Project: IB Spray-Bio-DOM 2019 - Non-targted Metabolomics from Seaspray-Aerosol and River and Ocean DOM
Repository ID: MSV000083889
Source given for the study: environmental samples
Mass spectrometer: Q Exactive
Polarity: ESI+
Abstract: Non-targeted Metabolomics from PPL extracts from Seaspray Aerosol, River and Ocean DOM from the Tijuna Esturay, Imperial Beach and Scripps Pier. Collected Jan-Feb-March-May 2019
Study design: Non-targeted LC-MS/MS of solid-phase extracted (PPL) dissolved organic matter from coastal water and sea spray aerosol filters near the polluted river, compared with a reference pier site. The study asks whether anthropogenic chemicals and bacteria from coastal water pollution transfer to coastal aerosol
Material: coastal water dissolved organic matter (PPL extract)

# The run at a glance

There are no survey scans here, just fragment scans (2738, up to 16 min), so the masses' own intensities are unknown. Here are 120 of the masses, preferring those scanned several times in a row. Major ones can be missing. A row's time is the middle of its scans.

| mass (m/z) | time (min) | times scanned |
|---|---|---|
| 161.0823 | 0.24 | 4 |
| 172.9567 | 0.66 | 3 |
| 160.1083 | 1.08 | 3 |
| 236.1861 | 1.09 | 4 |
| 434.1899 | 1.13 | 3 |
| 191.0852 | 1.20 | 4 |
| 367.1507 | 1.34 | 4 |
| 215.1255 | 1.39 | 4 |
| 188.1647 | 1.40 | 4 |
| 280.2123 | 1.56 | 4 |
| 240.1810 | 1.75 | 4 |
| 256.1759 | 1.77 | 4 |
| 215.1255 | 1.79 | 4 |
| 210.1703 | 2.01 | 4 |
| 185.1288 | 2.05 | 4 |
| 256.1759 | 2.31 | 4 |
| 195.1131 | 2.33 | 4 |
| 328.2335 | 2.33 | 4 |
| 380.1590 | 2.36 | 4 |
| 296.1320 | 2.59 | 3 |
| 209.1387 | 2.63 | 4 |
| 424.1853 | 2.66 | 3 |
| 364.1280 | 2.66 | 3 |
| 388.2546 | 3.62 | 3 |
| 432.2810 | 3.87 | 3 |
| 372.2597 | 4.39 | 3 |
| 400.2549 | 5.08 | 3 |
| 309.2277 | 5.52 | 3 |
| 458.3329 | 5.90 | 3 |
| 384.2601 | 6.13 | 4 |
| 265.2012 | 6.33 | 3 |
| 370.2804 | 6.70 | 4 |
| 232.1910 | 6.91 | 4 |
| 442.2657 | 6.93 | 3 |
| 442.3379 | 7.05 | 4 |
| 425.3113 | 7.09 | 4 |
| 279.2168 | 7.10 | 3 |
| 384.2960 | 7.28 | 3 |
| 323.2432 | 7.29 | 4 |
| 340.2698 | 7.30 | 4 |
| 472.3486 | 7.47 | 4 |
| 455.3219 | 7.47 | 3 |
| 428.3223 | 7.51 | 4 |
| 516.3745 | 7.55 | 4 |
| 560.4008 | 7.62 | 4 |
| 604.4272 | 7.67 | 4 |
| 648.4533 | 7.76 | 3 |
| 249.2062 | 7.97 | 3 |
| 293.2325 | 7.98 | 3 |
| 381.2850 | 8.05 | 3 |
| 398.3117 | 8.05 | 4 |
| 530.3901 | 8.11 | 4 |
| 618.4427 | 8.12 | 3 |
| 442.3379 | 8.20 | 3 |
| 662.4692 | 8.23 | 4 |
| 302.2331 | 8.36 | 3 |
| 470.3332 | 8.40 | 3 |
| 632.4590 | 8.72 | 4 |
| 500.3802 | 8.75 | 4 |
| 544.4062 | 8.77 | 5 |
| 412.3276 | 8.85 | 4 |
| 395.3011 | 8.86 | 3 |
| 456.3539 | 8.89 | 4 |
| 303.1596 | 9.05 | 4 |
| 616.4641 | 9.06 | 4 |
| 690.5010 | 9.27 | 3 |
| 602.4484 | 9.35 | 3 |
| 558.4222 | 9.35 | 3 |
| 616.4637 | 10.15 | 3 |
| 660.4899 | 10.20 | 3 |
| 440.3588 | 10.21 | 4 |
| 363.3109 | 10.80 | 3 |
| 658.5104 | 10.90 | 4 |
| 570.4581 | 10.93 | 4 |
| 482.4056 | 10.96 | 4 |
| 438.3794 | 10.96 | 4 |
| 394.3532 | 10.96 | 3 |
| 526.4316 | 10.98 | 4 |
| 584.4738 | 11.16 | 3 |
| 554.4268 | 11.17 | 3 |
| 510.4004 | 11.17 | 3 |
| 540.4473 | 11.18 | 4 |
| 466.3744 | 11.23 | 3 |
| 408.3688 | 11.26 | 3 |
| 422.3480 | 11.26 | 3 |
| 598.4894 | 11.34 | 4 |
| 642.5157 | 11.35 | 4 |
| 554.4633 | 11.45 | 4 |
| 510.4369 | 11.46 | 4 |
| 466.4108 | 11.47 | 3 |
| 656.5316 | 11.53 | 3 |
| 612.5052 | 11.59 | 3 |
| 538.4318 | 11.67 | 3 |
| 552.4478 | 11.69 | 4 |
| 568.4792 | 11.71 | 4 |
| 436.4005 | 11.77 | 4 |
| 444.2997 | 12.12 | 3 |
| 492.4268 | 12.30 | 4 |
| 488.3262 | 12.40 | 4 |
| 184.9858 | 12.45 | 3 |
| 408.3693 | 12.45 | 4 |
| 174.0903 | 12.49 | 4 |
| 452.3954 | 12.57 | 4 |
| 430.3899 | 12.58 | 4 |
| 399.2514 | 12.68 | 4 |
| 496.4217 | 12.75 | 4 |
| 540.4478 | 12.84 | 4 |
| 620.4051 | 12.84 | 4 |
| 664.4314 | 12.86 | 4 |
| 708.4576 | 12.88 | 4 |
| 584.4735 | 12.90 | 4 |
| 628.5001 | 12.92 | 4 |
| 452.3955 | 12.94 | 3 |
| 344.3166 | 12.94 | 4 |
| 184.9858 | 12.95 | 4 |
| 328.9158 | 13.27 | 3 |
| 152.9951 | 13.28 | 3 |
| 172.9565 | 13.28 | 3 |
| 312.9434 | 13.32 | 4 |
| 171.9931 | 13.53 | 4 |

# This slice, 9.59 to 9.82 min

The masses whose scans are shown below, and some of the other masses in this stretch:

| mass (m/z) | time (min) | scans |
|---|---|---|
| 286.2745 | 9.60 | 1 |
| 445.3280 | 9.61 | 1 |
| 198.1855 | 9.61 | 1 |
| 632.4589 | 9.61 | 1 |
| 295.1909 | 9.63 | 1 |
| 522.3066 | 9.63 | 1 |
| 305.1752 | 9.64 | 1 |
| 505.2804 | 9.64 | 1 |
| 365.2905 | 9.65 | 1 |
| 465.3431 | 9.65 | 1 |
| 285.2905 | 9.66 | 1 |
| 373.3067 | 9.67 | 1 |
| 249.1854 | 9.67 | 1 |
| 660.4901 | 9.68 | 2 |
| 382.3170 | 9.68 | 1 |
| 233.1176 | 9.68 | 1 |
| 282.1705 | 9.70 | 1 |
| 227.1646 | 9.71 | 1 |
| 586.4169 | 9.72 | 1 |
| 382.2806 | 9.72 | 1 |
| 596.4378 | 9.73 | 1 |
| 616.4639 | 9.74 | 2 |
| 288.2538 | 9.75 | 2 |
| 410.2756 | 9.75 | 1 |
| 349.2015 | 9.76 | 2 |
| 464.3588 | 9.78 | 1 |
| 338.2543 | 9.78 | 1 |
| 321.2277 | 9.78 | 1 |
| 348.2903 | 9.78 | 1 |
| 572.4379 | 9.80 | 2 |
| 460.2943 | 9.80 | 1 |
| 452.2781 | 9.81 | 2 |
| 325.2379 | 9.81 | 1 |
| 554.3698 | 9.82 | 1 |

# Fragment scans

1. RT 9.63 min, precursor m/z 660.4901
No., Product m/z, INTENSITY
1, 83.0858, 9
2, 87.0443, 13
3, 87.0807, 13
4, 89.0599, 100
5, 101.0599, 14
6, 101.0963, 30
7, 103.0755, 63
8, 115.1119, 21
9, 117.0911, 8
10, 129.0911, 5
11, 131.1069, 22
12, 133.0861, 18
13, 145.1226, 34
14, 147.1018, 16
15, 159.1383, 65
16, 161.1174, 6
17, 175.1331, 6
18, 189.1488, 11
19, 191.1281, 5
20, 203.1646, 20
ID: Tentatively CCCCCCCCOCCCCOCCOCCOCCOCCOCCOCCOCCOCCOCCOCCO or a related isomer (C32H66O12, [M+NH4]+). Likely class: Organooxygen compounds.
Assigned peaks:
  83.0858 = C6H11+
  87.0443 = C4H7O2+
  87.0807 = C5H11O+
  89.0599 = C4H9O2+
  101.0599 = C5H9O2+
  101.0963 = C6H13O+
  103.0755 = C5H11O2+
  115.1119 = C7H15O+
  117.0911 = C6H13O2+
  129.0911 = C7H13O2+
  131.1069 = C7H15O2+
  145.1226 = C8H17O2+
  147.1018 = C7H15O3+
  159.1383 = C9H19O2+
  161.1174 = C8H17O3+
  175.1331 = C9H19O3+
  189.1488 = C10H21O3+
  191.1281 = C9H19O4+
  203.1646 = C11H23O3+

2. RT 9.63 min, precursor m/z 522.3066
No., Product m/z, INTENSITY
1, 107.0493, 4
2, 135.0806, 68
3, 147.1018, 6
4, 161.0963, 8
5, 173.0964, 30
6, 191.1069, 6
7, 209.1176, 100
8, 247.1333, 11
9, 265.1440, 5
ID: C28H44NO8+; most likely C28H40O8 as [M+NH4]+. No structure assigned.
Assigned peaks:
  107.0493 = C7H7O+
  135.0806 = C9H11O+
  147.1018 = C7H15O3+
  161.0963 = C11H13O+
  173.0964 = C12H13O+
  191.1069 = C12H15O2+
  209.1176 = C12H17O3+
  247.1333 = C15H19O3+
  265.1440 = C15H21O4+

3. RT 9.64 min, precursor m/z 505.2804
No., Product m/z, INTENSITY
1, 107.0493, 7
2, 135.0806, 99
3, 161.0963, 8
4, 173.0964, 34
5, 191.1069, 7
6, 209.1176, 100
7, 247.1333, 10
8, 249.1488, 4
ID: Elutes with scan 2, and together they fit one molecule, C28H40O8, as [M+NH4]+ there and [M+H]+ here. That would make the ion C28H41O8+.
Assigned peaks:
  107.0493 = C7H7O+
  135.0806 = C9H11O+
  161.0963 = C11H13O+
  173.0964 = C12H13O+
  191.1069 = C12H15O2+
  209.1176 = C12H17O3+
  247.1333 = C15H19O3+
  249.1488 = C15H21O3+

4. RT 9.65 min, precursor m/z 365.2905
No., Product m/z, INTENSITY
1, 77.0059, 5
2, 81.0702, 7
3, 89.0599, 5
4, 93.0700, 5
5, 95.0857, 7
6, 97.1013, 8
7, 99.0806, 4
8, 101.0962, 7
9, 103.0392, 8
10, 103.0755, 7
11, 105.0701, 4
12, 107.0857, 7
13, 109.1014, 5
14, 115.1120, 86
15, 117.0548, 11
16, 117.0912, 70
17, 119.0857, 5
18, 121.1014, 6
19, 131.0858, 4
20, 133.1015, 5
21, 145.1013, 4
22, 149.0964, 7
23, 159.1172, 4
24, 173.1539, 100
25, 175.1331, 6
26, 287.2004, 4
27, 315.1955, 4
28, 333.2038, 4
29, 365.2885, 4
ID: C19H41O6+; most likely C19H40O6 as [M+H]+. No structure assigned.
Assigned peaks:
  81.0702 = C6H9+
  89.0599 = C4H9O2+
  93.0700 = C7H9+
  95.0857 = C7H11+
  97.1013 = C7H13+
  99.0806 = C6H11O+
  101.0962 = C6H13O+
  103.0392 = C4H7O3+
  103.0755 = C5H11O2+
  105.0701 = C8H9+
  107.0857 = C8H11+
  109.1014 = C8H13+
  115.1120 = C7H15O+
  117.0548 = C5H9O3+
  117.0912 = C6H13O2+
  119.0857 = C9H11+
  121.1014 = C9H13+
  131.0858 = C10H11+
  145.1013 = C11H13+
  149.0964 = C10H13O+
  159.1172 = C12H15+
  173.1539 = C10H21O2+
  175.1331 = C9H19O3+
  365.2885 = precursor

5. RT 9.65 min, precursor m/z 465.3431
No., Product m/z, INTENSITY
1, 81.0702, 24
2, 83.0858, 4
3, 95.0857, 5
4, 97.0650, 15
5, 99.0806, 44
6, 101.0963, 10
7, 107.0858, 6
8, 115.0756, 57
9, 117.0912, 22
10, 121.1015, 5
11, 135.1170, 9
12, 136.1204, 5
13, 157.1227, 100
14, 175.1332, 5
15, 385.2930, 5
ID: Ion formula probably C24H49O8+.
Assigned peaks:
  81.0702 = C6H9+
  83.0858 = C6H11+
  95.0857 = C7H11+
  97.0650 = C6H9O+
  99.0806 = C6H11O+
  101.0963 = C6H13O+
  107.0858 = C8H11+
  115.0756 = C6H11O2+
  117.0912 = C6H13O2+
  121.1015 = C9H13+
  135.1170 = C10H15+
  157.1227 = C9H17O2+
  175.1332 = C9H19O3+

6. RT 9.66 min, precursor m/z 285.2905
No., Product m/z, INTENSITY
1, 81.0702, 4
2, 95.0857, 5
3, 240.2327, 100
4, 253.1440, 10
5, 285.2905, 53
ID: Likely N-[3-(Dimethylamino)propyl]dodecanamide, CCCCCCCCCCCC(=O)NCCCN(C)C or a close isomer (C17H36N2O, [M+H]+).
Assigned peaks:
  81.0702 = C6H9+
  95.0857 = C7H11+
  240.2327 = C15H30NO+ (loss of C2H7N)
  285.2905 = precursor

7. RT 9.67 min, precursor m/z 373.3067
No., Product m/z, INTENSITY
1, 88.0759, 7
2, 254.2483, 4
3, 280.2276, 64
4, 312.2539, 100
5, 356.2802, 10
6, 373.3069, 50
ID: C20H41N2O4+; most likely C20H40N2O4 as [M+H]+. No structure assigned.
Assigned peaks:
  88.0759 = C4H10NO+
  254.2483 = C16H32NO+
  280.2276 = C17H30NO2+
  312.2539 = C18H34NO3+ (loss of C2H7NO)
  356.2802 = C20H38NO4+ (loss of NH3)
  373.3069 = precursor

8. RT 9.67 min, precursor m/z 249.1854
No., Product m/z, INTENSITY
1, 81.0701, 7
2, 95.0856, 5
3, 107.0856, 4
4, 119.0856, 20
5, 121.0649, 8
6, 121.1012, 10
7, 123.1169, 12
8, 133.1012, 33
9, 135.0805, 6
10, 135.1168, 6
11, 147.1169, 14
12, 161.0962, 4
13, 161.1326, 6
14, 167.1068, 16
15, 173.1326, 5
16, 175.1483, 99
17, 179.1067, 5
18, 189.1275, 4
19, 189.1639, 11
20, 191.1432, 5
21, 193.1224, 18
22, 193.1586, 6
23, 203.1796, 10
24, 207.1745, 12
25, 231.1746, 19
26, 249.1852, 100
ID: Composition C16H25O2+; not identified further.
Assigned peaks:
  81.0701 = C6H9+
  95.0856 = C7H11+
  107.0856 = C8H11+
  119.0856 = C9H11+
  121.0649 = C8H9O+
  121.1012 = C9H13+
  123.1169 = C9H15+
  135.0805 = C9H11O+
  135.1168 = C10H15+
  147.1169 = C11H15+
  161.0962 = C11H13O+ (loss of C5H12O)
  161.1326 = C12H17+ (loss of C4H8O2)
  167.1068 = C10H15O2+ (loss of C6H10)
  173.1326 = C13H17+ (loss of C3H8O2)
  175.1483 = C13H19+ (loss of C3H6O2)
  179.1067 = C11H15O2+ (loss of C5H10)
  189.1275 = C13H17O+ (loss of C3H8O)
  189.1639 = C14H21+ (loss of C2H4O2)
  191.1432 = C13H19O+ (loss of C3H6O)
  193.1224 = C12H17O2+ (loss of C4H8)
  193.1586 = C13H21O+ (loss of C3H4O)
  203.1796 = C15H23+ (loss of CH2O2)
  207.1745 = C14H23O+ (loss of C2H2O)
  231.1746 = C16H23O+ (loss of H2O)
  249.1852 = precursor

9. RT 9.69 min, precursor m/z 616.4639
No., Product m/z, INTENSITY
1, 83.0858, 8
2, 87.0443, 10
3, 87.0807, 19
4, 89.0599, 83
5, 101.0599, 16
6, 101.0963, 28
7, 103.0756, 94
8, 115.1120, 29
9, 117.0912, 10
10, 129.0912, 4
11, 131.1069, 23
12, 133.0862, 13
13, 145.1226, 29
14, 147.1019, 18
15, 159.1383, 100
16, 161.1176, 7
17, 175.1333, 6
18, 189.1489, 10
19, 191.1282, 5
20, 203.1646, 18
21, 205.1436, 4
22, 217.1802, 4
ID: C30H66NO11+; most likely C30H62O11 as [M+NH4]+. No structure assigned. Likely class: Organooxygen compounds.
Assigned peaks:
  83.0858 = C6H11+
  87.0443 = C4H7O2+
  87.0807 = C5H11O+
  89.0599 = C4H9O2+
  101.0599 = C5H9O2+
  101.0963 = C6H13O+
  103.0756 = C5H11O2+
  115.1120 = C7H15O+
  117.0912 = C6H13O2+
  129.0912 = C7H13O2+
  131.1069 = C7H15O2+
  145.1226 = C8H17O2+
  147.1019 = C7H15O3+
  159.1383 = C9H19O2+
  161.1176 = C8H17O3+
  175.1333 = C9H19O3+
  189.1489 = C10H21O3+
  191.1282 = C9H19O4+
  203.1646 = C11H23O3+
  205.1436 = C10H21O4+
  217.1802 = C12H25O3+

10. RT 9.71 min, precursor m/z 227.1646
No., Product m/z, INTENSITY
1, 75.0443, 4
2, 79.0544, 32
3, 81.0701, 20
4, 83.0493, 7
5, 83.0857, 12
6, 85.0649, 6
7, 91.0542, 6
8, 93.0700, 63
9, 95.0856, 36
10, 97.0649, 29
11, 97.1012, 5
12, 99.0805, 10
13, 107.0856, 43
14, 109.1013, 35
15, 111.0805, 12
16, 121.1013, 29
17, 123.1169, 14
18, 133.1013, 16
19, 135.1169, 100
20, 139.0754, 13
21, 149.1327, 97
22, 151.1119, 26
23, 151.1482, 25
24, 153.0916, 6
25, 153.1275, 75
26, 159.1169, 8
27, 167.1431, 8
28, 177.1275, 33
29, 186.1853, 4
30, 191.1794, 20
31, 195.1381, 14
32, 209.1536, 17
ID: Tentatively Methyl dihydrojasmonate, CCCCCC1C(=O)CCC1CC(=O)OC or a related isomer (C13H22O3, [M+H]+).
Candidates for C13H22O3 [M+H]+, with the chance of each:
  Methyl dihydrojasmonate, CCCCCC1C(=O)CCC1CC(=O)OC: 44%
  something else: 56%
Assigned peaks:
  75.0443 = C3H7O2+
  79.0544 = C6H7+
  81.0701 = C6H9+
  83.0493 = C5H7O+
  83.0857 = C6H11+
  85.0649 = C5H9O+
  91.0542 = C7H7+
  93.0700 = C7H9+
  95.0856 = C7H11+
  97.0649 = C6H9O+
  97.1012 = C7H13+
  99.0805 = C6H11O+
  107.0856 = C8H11+
  109.1013 = C8H13+
  111.0805 = C7H11O+
  121.1013 = C9H13+
  123.1169 = C9H15+
  135.1169 = C10H15+ (loss of C3H8O3)
  139.0754 = C8H11O2+ (loss of C5H12O)
  149.1327 = C11H17+ (loss of C2H6O3)
  151.1119 = C10H15O+ (loss of C3H8O2)
  151.1482 = C11H19+ (loss of C2H4O3)
  153.0916 = C9H13O2+ (loss of C4H10O)
  153.1275 = C10H17O+ (loss of C3H6O2)
  159.1169 = C12H15+
  167.1431 = C11H19O+ (loss of C2H4O2)
  177.1275 = C12H17O+
  195.1381 = C12H19O2+ (loss of CH4O)
  209.1536 = C13H21O2+ (loss of H2O)

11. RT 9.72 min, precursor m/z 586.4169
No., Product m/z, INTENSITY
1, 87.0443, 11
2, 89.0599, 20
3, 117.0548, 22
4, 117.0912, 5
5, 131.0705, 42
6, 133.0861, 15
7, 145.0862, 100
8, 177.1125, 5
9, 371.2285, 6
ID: C28H60NO11+; most likely C28H56O11 as [M+NH4]+. No structure assigned.
Assigned peaks:
  87.0443 = C4H7O2+
  89.0599 = C4H9O2+
  117.0548 = C5H9O3+
  117.0912 = C6H13O2+
  131.0705 = C6H11O3+
  145.0862 = C7H13O3+
  177.1125 = C8H17O4+
  371.2285 = C16H35O9+

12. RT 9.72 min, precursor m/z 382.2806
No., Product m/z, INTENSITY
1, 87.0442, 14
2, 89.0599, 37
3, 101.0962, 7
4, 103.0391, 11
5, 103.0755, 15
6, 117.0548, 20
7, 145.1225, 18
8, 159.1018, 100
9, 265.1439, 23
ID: Ion formula probably C18H40NO7+. This scan alone may not settle the call.
Assigned peaks:
  87.0442 = C4H7O2+
  89.0599 = C4H9O2+
  101.0962 = C6H13O+
  103.0391 = C4H7O3+
  103.0755 = C5H11O2+
  117.0548 = C5H9O3+
  145.1225 = C8H17O2+
  159.1018 = C8H15O3+

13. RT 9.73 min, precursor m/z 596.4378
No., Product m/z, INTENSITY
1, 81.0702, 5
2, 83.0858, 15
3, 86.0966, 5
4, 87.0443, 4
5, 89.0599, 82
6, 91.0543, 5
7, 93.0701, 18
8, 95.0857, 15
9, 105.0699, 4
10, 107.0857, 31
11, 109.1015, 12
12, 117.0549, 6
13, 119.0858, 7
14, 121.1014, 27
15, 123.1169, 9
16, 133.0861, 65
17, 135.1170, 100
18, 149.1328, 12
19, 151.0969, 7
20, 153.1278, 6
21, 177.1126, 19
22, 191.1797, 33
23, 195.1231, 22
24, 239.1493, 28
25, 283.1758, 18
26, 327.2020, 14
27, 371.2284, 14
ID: Ion formula probably C30H62NO10+.
Assigned peaks:
  81.0702 = C6H9+
  83.0858 = C6H11+
  87.0443 = C4H7O2+
  89.0599 = C4H9O2+
  91.0543 = C7H7+
  93.0701 = C7H9+
  95.0857 = C7H11+
  105.0699 = C8H9+
  107.0857 = C8H11+
  109.1015 = C8H13+
  117.0549 = C5H9O3+
  119.0858 = C9H11+
  121.1014 = C9H13+
  123.1169 = C9H15+
  135.1170 = C10H15+
  149.1328 = C11H17+
  151.0969 = C6H15O4+
  153.1278 = C10H17O+
  177.1126 = C8H17O4+
  191.1797 = C14H23+
  195.1231 = C8H19O5+
  239.1493 = C10H23O6+
  283.1758 = C12H27O7+
  327.2020 = C14H31O8+
  371.2284 = C16H35O9+

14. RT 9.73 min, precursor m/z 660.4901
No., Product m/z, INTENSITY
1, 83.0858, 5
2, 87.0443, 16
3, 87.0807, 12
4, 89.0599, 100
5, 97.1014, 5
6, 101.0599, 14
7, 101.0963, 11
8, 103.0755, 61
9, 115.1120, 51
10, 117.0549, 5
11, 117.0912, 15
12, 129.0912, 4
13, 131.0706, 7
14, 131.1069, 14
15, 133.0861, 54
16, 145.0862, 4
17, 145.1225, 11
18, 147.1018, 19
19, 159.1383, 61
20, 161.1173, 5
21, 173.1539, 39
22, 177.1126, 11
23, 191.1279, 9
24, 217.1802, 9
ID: Tentatively CCCCCCCCOCCCCOCCOCCOCCOCCOCCOCCOCCOCCOCCOCCO or a related isomer (C32H66O12, [M+NH4]+). Likely class: Organooxygen compounds.
Assigned peaks:
  83.0858 = C6H11+
  87.0443 = C4H7O2+
  87.0807 = C5H11O+
  89.0599 = C4H9O2+
  97.1014 = C7H13+
  101.0599 = C5H9O2+
  101.0963 = C6H13O+
  103.0755 = C5H11O2+
  115.1120 = C7H15O+
  117.0549 = C5H9O3+
  117.0912 = C6H13O2+
  129.0912 = C7H13O2+
  131.0706 = C6H11O3+
  131.1069 = C7H15O2+
  145.0862 = C7H13O3+
  145.1225 = C8H17O2+
  147.1018 = C7H15O3+
  159.1383 = C9H19O2+
  161.1173 = C8H17O3+
  173.1539 = C10H21O2+
  177.1126 = C8H17O4+
  191.1279 = C9H19O4+
  217.1802 = C12H25O3+

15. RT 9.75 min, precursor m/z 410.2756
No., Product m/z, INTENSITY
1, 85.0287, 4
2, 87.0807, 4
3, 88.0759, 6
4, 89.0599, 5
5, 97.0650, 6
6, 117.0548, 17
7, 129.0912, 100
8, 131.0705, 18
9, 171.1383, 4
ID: C19H40NO8+; most likely C19H36O8 as [M+NH4]+. No structure assigned.
Assigned peaks:
  85.0287 = C4H5O2+
  87.0807 = C5H11O+
  89.0599 = C4H9O2+
  97.0650 = C6H9O+
  117.0548 = C5H9O3+
  129.0912 = C7H13O2+
  131.0705 = C6H11O3+
  171.1383 = C10H19O2+

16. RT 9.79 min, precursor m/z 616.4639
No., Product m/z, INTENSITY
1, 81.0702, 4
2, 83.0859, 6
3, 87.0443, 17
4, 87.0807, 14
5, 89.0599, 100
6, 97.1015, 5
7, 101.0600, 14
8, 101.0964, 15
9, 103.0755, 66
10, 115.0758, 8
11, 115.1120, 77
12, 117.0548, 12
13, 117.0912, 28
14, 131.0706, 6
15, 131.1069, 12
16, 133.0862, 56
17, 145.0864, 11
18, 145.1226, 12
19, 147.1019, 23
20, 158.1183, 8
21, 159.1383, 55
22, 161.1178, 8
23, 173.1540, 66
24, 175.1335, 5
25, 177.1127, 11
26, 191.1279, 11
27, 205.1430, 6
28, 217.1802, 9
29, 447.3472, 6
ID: C30H66NO11+; most likely C30H62O11 as [M+NH4]+. No structure assigned.
Assigned peaks:
  81.0702 = C6H9+
  83.0859 = C6H11+
  87.0443 = C4H7O2+
  87.0807 = C5H11O+
  89.0599 = C4H9O2+
  97.1015 = C7H13+
  101.0600 = C5H9O2+
  101.0964 = C6H13O+
  103.0755 = C5H11O2+
  115.0758 = C6H11O2+
  115.1120 = C7H15O+
  117.0548 = C5H9O3+
  117.0912 = C6H13O2+
  131.0706 = C6H11O3+
  131.1069 = C7H15O2+
  145.0864 = C7H13O3+
  145.1226 = C8H17O2+
  147.1019 = C7H15O3+
  158.1183 = C8H16NO2+
  159.1383 = C9H19O2+
  161.1178 = C8H17O3+
  173.1540 = C10H21O2+
  175.1335 = C9H19O3+
  177.1127 = C8H17O4+
  191.1279 = C9H19O4+
  205.1430 = C10H21O4+
  217.1802 = C12H25O3+

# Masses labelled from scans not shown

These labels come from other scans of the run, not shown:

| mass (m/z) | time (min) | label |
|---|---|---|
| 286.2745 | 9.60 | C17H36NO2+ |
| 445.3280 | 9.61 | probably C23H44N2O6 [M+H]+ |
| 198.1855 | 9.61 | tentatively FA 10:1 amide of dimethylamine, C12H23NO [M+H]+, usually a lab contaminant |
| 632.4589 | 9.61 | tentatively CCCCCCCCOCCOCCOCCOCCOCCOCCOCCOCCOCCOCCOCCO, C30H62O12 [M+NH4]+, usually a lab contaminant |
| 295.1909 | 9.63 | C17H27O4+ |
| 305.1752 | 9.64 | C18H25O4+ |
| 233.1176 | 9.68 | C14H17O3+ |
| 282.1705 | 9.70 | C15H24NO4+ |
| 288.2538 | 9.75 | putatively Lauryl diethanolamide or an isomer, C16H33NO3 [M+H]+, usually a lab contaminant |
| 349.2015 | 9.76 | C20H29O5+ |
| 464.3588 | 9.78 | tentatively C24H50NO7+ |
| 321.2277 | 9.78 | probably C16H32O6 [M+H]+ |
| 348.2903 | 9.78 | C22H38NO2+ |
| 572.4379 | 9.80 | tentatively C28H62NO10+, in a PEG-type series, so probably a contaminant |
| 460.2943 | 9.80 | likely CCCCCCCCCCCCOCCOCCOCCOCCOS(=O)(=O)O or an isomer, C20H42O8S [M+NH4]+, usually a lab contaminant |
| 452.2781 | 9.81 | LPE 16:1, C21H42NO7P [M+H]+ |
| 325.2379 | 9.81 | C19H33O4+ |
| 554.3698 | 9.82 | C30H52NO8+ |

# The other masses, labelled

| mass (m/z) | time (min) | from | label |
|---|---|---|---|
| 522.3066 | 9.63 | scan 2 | probably C28H40O8 [M+NH4]+ |
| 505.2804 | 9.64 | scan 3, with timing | probably [M+H]+ of the molecule that gives 522.3066 (C28H40O8) |
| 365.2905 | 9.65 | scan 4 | probably C19H40O6 [M+H]+, in a PEG-type series, so probably a contaminant |
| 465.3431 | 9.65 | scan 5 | tentatively C24H49O8+ |
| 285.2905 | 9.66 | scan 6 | likely N-[3-(Dimethylamino)propyl]dodecanamide or an isomer, C17H36N2O [M+H]+, usually a lab contaminant |
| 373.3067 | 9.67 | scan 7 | probably C20H40N2O4 [M+H]+ |
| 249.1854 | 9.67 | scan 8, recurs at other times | C16H25O2+ (perhaps background, or a peak's tail) |
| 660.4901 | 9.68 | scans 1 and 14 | tentatively CCCCCCCCOCCCCOCCOCCOCCOCCOCCOCCOCCOCCOCCOCCO or an isomer, C32H66O12 [M+NH4]+, usually a lab contaminant |
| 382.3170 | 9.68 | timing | probably [M+NH4]+ of the molecule that gives 365.2905 (C19H40O6), in a PEG-type series, so probably a contaminant |
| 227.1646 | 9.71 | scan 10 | tentatively Methyl dihydrojasmonate or an isomer, C13H22O3 [M+H]+ |
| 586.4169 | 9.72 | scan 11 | probably C28H56O11 [M+NH4]+ |
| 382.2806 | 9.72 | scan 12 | tentatively C18H40NO7+ |
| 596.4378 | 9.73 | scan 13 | tentatively C30H62NO10+ |
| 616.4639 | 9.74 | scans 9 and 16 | probably C30H62O11 [M+NH4]+, in a PEG-type series, so probably a contaminant |
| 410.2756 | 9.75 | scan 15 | probably C19H36O8 [M+NH4]+ |
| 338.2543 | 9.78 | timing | probably [M+NH4]+ of the molecule that gives 321.2277 (C16H32O6) |

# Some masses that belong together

- At 9.63 min, 2 masses probably come from one molecule, C28H40O8: 522.3066 [M+NH4]+ and 505.2804 [M+H]+.
- At 9.65 min, 2 masses probably come from one molecule, C19H40O6, in a PEG-type series, so probably a contaminant: 365.2905 [M+H]+ and 382.3170 [M+NH4]+.
- At 9.78 min, 2 masses probably come from one molecule, C16H32O6: 321.2277 [M+H]+ and 338.2543 [M+NH4]+.